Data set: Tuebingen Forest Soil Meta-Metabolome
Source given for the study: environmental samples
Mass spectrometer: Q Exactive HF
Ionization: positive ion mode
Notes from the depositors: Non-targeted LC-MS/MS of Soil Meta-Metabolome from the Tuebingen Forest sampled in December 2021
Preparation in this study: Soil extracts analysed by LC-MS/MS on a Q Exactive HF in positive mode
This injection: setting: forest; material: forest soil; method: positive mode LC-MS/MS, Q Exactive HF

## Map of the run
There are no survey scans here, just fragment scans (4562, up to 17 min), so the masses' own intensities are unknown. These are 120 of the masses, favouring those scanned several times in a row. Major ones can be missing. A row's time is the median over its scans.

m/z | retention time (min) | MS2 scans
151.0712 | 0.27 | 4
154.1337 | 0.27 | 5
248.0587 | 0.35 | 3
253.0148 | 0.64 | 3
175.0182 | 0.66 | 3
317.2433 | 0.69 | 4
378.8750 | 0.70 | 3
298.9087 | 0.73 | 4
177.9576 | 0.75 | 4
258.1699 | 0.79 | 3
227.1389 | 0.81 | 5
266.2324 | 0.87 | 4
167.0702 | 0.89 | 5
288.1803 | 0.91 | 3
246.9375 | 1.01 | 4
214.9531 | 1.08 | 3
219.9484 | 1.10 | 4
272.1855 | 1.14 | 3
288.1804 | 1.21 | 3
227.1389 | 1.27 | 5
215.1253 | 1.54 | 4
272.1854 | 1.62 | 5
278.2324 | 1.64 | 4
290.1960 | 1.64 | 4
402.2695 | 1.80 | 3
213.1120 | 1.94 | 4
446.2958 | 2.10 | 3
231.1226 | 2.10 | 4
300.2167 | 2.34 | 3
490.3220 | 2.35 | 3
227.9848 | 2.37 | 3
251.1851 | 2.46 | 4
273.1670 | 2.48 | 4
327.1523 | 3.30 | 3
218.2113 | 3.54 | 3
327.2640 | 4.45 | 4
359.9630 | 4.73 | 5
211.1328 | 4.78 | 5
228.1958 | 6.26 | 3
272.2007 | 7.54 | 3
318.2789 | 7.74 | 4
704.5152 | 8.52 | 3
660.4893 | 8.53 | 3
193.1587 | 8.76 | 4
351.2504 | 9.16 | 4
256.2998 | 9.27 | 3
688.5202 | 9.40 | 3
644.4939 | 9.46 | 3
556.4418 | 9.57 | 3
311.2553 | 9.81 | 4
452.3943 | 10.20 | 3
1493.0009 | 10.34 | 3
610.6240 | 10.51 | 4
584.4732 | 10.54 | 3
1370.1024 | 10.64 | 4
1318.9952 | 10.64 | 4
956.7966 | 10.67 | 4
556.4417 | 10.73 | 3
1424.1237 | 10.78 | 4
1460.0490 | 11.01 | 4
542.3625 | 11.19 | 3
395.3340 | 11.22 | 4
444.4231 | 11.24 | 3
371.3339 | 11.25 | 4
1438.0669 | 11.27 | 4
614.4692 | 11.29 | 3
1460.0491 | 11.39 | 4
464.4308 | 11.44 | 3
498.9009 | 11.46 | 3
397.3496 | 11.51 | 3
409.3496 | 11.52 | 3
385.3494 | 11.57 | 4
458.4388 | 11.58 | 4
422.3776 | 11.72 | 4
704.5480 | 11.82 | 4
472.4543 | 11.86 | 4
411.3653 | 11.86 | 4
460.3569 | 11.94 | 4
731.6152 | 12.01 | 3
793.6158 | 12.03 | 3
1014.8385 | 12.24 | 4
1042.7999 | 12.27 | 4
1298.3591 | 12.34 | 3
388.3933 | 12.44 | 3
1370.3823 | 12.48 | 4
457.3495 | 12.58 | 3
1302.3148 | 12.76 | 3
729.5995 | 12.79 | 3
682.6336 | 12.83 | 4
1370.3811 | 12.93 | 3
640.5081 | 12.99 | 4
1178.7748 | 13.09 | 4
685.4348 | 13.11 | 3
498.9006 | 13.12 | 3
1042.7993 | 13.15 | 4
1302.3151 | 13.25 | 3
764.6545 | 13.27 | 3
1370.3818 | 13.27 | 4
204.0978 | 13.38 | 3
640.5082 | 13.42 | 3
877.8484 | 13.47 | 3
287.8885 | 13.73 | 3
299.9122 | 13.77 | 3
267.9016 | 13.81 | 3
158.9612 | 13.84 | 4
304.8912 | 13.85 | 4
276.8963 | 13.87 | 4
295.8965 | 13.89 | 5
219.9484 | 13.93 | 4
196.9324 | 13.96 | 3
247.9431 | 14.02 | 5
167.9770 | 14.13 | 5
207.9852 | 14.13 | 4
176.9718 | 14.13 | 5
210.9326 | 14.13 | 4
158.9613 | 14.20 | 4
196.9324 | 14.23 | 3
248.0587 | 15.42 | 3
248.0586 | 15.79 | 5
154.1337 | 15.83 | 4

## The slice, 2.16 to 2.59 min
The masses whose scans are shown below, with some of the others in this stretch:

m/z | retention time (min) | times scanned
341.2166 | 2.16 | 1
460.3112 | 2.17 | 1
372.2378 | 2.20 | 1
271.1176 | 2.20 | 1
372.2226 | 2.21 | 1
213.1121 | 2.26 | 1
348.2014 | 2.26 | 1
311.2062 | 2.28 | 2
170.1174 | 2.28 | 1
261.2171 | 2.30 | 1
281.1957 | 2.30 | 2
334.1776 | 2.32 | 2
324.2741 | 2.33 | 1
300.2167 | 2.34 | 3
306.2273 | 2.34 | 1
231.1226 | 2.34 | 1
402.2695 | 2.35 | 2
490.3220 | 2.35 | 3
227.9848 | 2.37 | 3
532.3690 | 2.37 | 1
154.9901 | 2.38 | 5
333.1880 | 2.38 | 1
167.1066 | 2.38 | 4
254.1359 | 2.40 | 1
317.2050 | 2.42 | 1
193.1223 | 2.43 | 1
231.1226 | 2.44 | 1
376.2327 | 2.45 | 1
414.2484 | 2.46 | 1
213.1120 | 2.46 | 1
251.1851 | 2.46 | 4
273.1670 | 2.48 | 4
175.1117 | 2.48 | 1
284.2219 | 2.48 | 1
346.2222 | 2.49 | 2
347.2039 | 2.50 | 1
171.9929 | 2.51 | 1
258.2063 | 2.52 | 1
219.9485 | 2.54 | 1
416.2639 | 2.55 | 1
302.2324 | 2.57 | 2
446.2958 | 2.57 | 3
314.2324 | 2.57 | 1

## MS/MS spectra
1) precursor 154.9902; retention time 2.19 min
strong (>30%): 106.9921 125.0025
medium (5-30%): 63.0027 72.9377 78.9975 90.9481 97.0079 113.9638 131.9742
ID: Likely iron adduct ion: FeC4H7N2O+. A better scan would help confirm this.

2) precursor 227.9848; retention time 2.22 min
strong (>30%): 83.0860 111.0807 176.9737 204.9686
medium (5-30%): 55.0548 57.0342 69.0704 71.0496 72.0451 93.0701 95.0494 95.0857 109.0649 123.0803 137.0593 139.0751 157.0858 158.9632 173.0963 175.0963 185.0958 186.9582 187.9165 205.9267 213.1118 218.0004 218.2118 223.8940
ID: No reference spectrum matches. No formula scored well.

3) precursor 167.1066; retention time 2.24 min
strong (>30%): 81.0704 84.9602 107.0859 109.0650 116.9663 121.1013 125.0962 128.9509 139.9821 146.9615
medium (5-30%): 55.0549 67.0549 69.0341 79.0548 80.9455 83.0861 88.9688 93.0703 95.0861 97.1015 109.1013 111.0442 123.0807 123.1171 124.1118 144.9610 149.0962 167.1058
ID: C10H15O2+; most likely C10H14O2 as [M+H]+. No structure assigned.
Fragment ions:
- 55.0549 = C4H7+
- 67.0549 = C5H7+
- 69.0341 = C4H5O+ loss of C6H10O
- 79.0548 = C6H7+ loss of C4H8O2
- 81.0704 = C6H9+ loss of C4H6O2
- 83.0861 = C6H11+ loss of C4H4O2
- 93.0703 = C7H9+ loss of C3H6O2
- 95.0861 = C7H11+ loss of C3H4O2
- 97.1015 = C7H13+ loss of C3H2O2
- 107.0859 = C8H11+ loss of C2H4O2
- 109.0650 = C7H9O+ loss of C3H6O
- 109.1013 = C8H13+ loss of C2H2O2
- 111.0442 = C6H7O2+ loss of C4H8
- 121.1013 = C9H13+ loss of CH2O2
- 123.0807 = C8H11O+ loss of C2H4O
- 123.1171 = C9H15+ loss of CO2
- 125.0962 = C8H13O+ loss of C2H2O
- 149.0962 = C10H13O+ loss of H2O
- 167.1058 = C10H15O2+ (precursor)

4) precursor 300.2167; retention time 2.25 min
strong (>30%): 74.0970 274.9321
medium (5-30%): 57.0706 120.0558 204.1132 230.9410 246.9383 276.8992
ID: The ion is C16H30NO4+.
Fragment ions:
- 57.0706 = C4H9+

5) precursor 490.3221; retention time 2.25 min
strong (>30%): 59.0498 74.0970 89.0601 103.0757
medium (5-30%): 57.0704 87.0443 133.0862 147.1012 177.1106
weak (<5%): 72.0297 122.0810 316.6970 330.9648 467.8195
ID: The ion is C21H48NO11+. Class: Organooxygen compounds.
Fragment ions:
- 57.0704 = C4H9+
- 59.0498 = C3H7O+
- 87.0443 = C4H7O2+
- 89.0601 = C4H9O2+
- 103.0757 = C5H11O2+
- 133.0862 = C6H13O3+
- 147.1012 = C7H15O3+

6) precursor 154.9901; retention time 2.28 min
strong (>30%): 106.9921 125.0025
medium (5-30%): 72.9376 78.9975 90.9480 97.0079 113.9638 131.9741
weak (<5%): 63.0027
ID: Likely iron adduct ion: FeC4H7N2O+. A better scan would help confirm this.

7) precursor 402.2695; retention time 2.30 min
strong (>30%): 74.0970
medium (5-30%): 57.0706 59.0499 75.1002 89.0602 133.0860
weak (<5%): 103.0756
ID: The ion is C17H40NO9+. Class: Organooxygen compounds.
Fragment ions:
- 57.0706 = C4H9+
- 59.0499 = C3H7O+
- 89.0602 = C4H9O2+
- 103.0756 = C5H11O2+
- 133.0860 = C6H13O3+

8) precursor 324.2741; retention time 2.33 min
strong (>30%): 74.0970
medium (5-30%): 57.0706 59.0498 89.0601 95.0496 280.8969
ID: Best ion formula, uncertain: C16H38NO5+.
Fragment ions:
- 57.0706 = C4H9+
- 59.0498 = C3H7O+
- 89.0601 = C4H9O2+
- 95.0496 = C6H7O+

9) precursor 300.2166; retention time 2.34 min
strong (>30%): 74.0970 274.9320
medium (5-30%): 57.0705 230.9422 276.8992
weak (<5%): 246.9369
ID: The ion is C16H30NO4+.
Fragment ions:
- 57.0705 = C4H9+

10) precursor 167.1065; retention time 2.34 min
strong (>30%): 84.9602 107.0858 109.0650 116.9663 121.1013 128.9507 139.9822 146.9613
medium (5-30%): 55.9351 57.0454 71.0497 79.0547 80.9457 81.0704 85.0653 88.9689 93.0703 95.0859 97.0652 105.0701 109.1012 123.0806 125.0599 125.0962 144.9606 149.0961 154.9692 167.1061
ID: C10H15O2+; most likely C10H14O2 as [M+H]+. No structure assigned. Much of the strong signal is not assigned to this ion.

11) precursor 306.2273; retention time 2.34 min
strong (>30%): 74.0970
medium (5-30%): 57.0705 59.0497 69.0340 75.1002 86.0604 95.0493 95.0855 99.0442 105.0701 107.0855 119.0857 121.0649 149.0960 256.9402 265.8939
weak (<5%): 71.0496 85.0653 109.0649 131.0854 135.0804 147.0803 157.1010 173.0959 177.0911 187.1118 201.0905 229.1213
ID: Best ion formula, uncertain: C15H32NO5+.
Fragment ions:
- 57.0705 = C4H9+
- 59.0497 = C3H7O+
- 69.0340 = C4H5O+
- 71.0496 = C4H7O+
- 74.0970 = C4H12N+
- 85.0653 = C5H9O+
- 86.0604 = C4H8NO+
- 95.0493 = C6H7O+
- 95.0855 = C7H11+
- 99.0442 = C5H7O2+
- 105.0701 = C8H9+
- 107.0855 = C8H11+
- 109.0649 = C7H9O+
- 119.0857 = C9H11+
- 121.0649 = C8H9O+
- 131.0854 = C10H11+
- 135.0804 = C9H11O+
- 147.0803 = C10H11O+
- 149.0960 = C10H13O+
- 157.1010 = C12H13+

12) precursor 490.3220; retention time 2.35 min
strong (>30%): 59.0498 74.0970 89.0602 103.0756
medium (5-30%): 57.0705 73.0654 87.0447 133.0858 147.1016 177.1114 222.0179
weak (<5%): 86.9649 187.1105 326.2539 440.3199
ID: The ion is C21H48NO11+. Class: Organooxygen compounds.
Fragment ions:
- 57.0705 = C4H9+
- 59.0498 = C3H7O+
- 73.0654 = C4H9O+
- 87.0447 = C4H7O2+
- 89.0602 = C4H9O2+
- 103.0756 = C5H11O2+
- 133.0858 = C6H13O3+
- 147.1016 = C7H15O3+

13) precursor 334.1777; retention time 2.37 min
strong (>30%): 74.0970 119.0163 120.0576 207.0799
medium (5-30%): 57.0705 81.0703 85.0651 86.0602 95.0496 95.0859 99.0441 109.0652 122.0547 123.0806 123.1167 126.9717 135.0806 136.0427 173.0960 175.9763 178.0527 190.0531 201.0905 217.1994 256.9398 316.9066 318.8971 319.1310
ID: C16H29ClNO4+; most likely C16H28ClNO4 as [M+H]+. No structure assigned. A better scan would help confirm this.
Fragment ions:
- 57.0705 = C4H9+
- 74.0970 = C4H12N+
- 81.0703 = C6H9+
- 85.0651 = C5H9O+
- 86.0602 = C4H8NO+
- 95.0496 = C6H7O+
- 95.0859 = C7H11+
- 99.0441 = C5H7O2+
- 109.0652 = C7H9O+
- 120.0576 = C5H11ClN+
- 123.0806 = C8H11O+
- 123.1167 = C9H15+
- 135.0806 = C9H11O+
- 173.0960 = C12H13O+
Structure candidates for C16H28ClNO4 [M+H]+, most likely first:
- CC1(C)CC(OC(=O)CCCC(=O)O)CC(C)(C)N1CCCl (in silico), p=0.10
- none of these, p=0.90

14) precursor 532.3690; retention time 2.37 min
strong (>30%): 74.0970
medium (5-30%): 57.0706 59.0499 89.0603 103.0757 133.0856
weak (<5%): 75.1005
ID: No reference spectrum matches. No formula scored well. By mass alone: 103.0757 C5H11O2+, 89.0603 C4H9O2+, 74.0970 C4H12N+. Commonly read as 89.0603 (polyethylene glycol unit), though other structures fit.

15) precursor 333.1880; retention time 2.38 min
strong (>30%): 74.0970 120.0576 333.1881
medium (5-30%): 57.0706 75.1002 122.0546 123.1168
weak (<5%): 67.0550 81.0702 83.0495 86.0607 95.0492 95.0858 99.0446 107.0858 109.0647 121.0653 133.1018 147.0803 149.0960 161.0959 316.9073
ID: The ion is C14H30NaO7+. Another ion of the same compound would help confirm this.

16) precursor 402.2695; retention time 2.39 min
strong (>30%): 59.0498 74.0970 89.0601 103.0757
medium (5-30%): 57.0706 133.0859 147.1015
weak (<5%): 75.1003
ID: The ion is C17H40NO9+. Class: Organooxygen compounds.
Fragment ions:
- 57.0706 = C4H9+
- 59.0498 = C3H7O+
- 89.0601 = C4H9O2+
- 103.0757 = C5H11O2+
- 133.0859 = C6H13O3+
- 147.1015 = C7H15O3+

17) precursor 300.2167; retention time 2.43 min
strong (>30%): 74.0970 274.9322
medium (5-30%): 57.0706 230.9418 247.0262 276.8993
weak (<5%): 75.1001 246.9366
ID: The ion is C16H30NO4+.
Fragment ions:
- 57.0706 = C4H9+

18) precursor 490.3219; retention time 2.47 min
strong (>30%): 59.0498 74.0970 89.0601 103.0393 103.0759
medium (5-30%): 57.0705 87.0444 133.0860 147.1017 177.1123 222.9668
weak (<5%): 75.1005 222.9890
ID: The ion is C21H48NO11+. Class: Organooxygen compounds.
Fragment ions:
- 57.0705 = C4H9+
- 59.0498 = C3H7O+
- 87.0444 = C4H7O2+
- 89.0601 = C4H9O2+
- 103.0393 = C4H7O3+
- 103.0759 = C5H11O2+
- 133.0860 = C6H13O3+
- 147.1017 = C7H15O3+
- 177.1123 = C8H17O4+

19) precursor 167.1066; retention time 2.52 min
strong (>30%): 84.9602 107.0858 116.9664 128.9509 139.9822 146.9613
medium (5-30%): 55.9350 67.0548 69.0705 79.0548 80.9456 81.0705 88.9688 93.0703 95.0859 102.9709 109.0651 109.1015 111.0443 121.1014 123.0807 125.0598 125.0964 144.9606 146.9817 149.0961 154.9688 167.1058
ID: C10H15O2+; most likely C10H14O2 as [M+H]+. No structure assigned. Much of the strong signal is not assigned to this ion.

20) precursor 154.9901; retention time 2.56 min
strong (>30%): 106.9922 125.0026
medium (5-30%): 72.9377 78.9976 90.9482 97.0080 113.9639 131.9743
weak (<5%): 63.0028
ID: Likely iron adduct ion: FeC4H7N2O+. A better scan would help confirm this.

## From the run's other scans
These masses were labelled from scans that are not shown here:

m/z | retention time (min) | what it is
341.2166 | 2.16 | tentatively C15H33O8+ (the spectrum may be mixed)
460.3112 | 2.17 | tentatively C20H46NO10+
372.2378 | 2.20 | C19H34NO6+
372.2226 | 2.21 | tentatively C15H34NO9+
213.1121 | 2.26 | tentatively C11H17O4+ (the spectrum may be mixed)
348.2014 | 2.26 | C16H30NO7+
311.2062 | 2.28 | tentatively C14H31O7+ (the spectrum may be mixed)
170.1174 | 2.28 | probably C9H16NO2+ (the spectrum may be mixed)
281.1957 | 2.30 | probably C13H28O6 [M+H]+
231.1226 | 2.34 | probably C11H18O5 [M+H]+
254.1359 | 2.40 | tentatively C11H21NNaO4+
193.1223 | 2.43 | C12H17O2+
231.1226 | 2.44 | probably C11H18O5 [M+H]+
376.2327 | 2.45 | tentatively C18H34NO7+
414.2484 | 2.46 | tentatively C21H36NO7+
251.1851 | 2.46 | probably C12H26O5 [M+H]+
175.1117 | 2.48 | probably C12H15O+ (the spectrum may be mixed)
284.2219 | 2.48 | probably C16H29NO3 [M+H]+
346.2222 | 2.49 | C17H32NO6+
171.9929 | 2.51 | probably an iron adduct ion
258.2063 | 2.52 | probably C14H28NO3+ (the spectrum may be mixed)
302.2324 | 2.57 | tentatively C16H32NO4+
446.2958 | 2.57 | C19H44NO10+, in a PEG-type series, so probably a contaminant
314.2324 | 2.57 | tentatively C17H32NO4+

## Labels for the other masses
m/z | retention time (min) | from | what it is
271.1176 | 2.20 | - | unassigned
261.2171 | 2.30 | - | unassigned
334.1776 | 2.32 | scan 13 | probably C16H28ClNO4 [M+H]+
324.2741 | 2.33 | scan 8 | tentatively C16H38NO5+
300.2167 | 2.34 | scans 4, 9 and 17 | C16H30NO4+
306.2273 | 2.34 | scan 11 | tentatively C15H32NO5+
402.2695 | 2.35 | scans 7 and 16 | C17H40NO9+, in a PEG-type series, so probably a contaminant
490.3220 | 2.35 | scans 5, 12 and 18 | C21H48NO11+, in a PEG-type series, so probably a contaminant
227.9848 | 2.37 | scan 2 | unassigned
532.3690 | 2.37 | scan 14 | unassigned
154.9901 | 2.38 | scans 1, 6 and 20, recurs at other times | probably an iron adduct ion (perhaps background, or a peak's tail)
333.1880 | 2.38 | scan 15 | probably C14H30NaO7+
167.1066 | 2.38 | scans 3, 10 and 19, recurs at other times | probably C10H14O2 [M+H]+ (perhaps background, or a peak's tail)
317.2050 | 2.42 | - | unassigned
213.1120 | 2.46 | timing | probably [M+H-H2O]+ of the molecule that gives 231.1226 (C11H18O5)
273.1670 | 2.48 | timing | probably [M+Na]+ of the molecule that gives 251.1851 (C12H26O5)
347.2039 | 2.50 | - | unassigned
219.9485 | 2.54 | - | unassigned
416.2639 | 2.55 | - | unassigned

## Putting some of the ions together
- At 2.44 min, 2 masses probably come from one molecule, C11H18O5: 231.1226 [M+H]+ and 213.1120 [M+H-H2O]+.
- At 2.46 min, 2 masses probably come from one molecule, C12H26O5: 251.1851 [M+H]+ and 273.1670 [M+Na]+.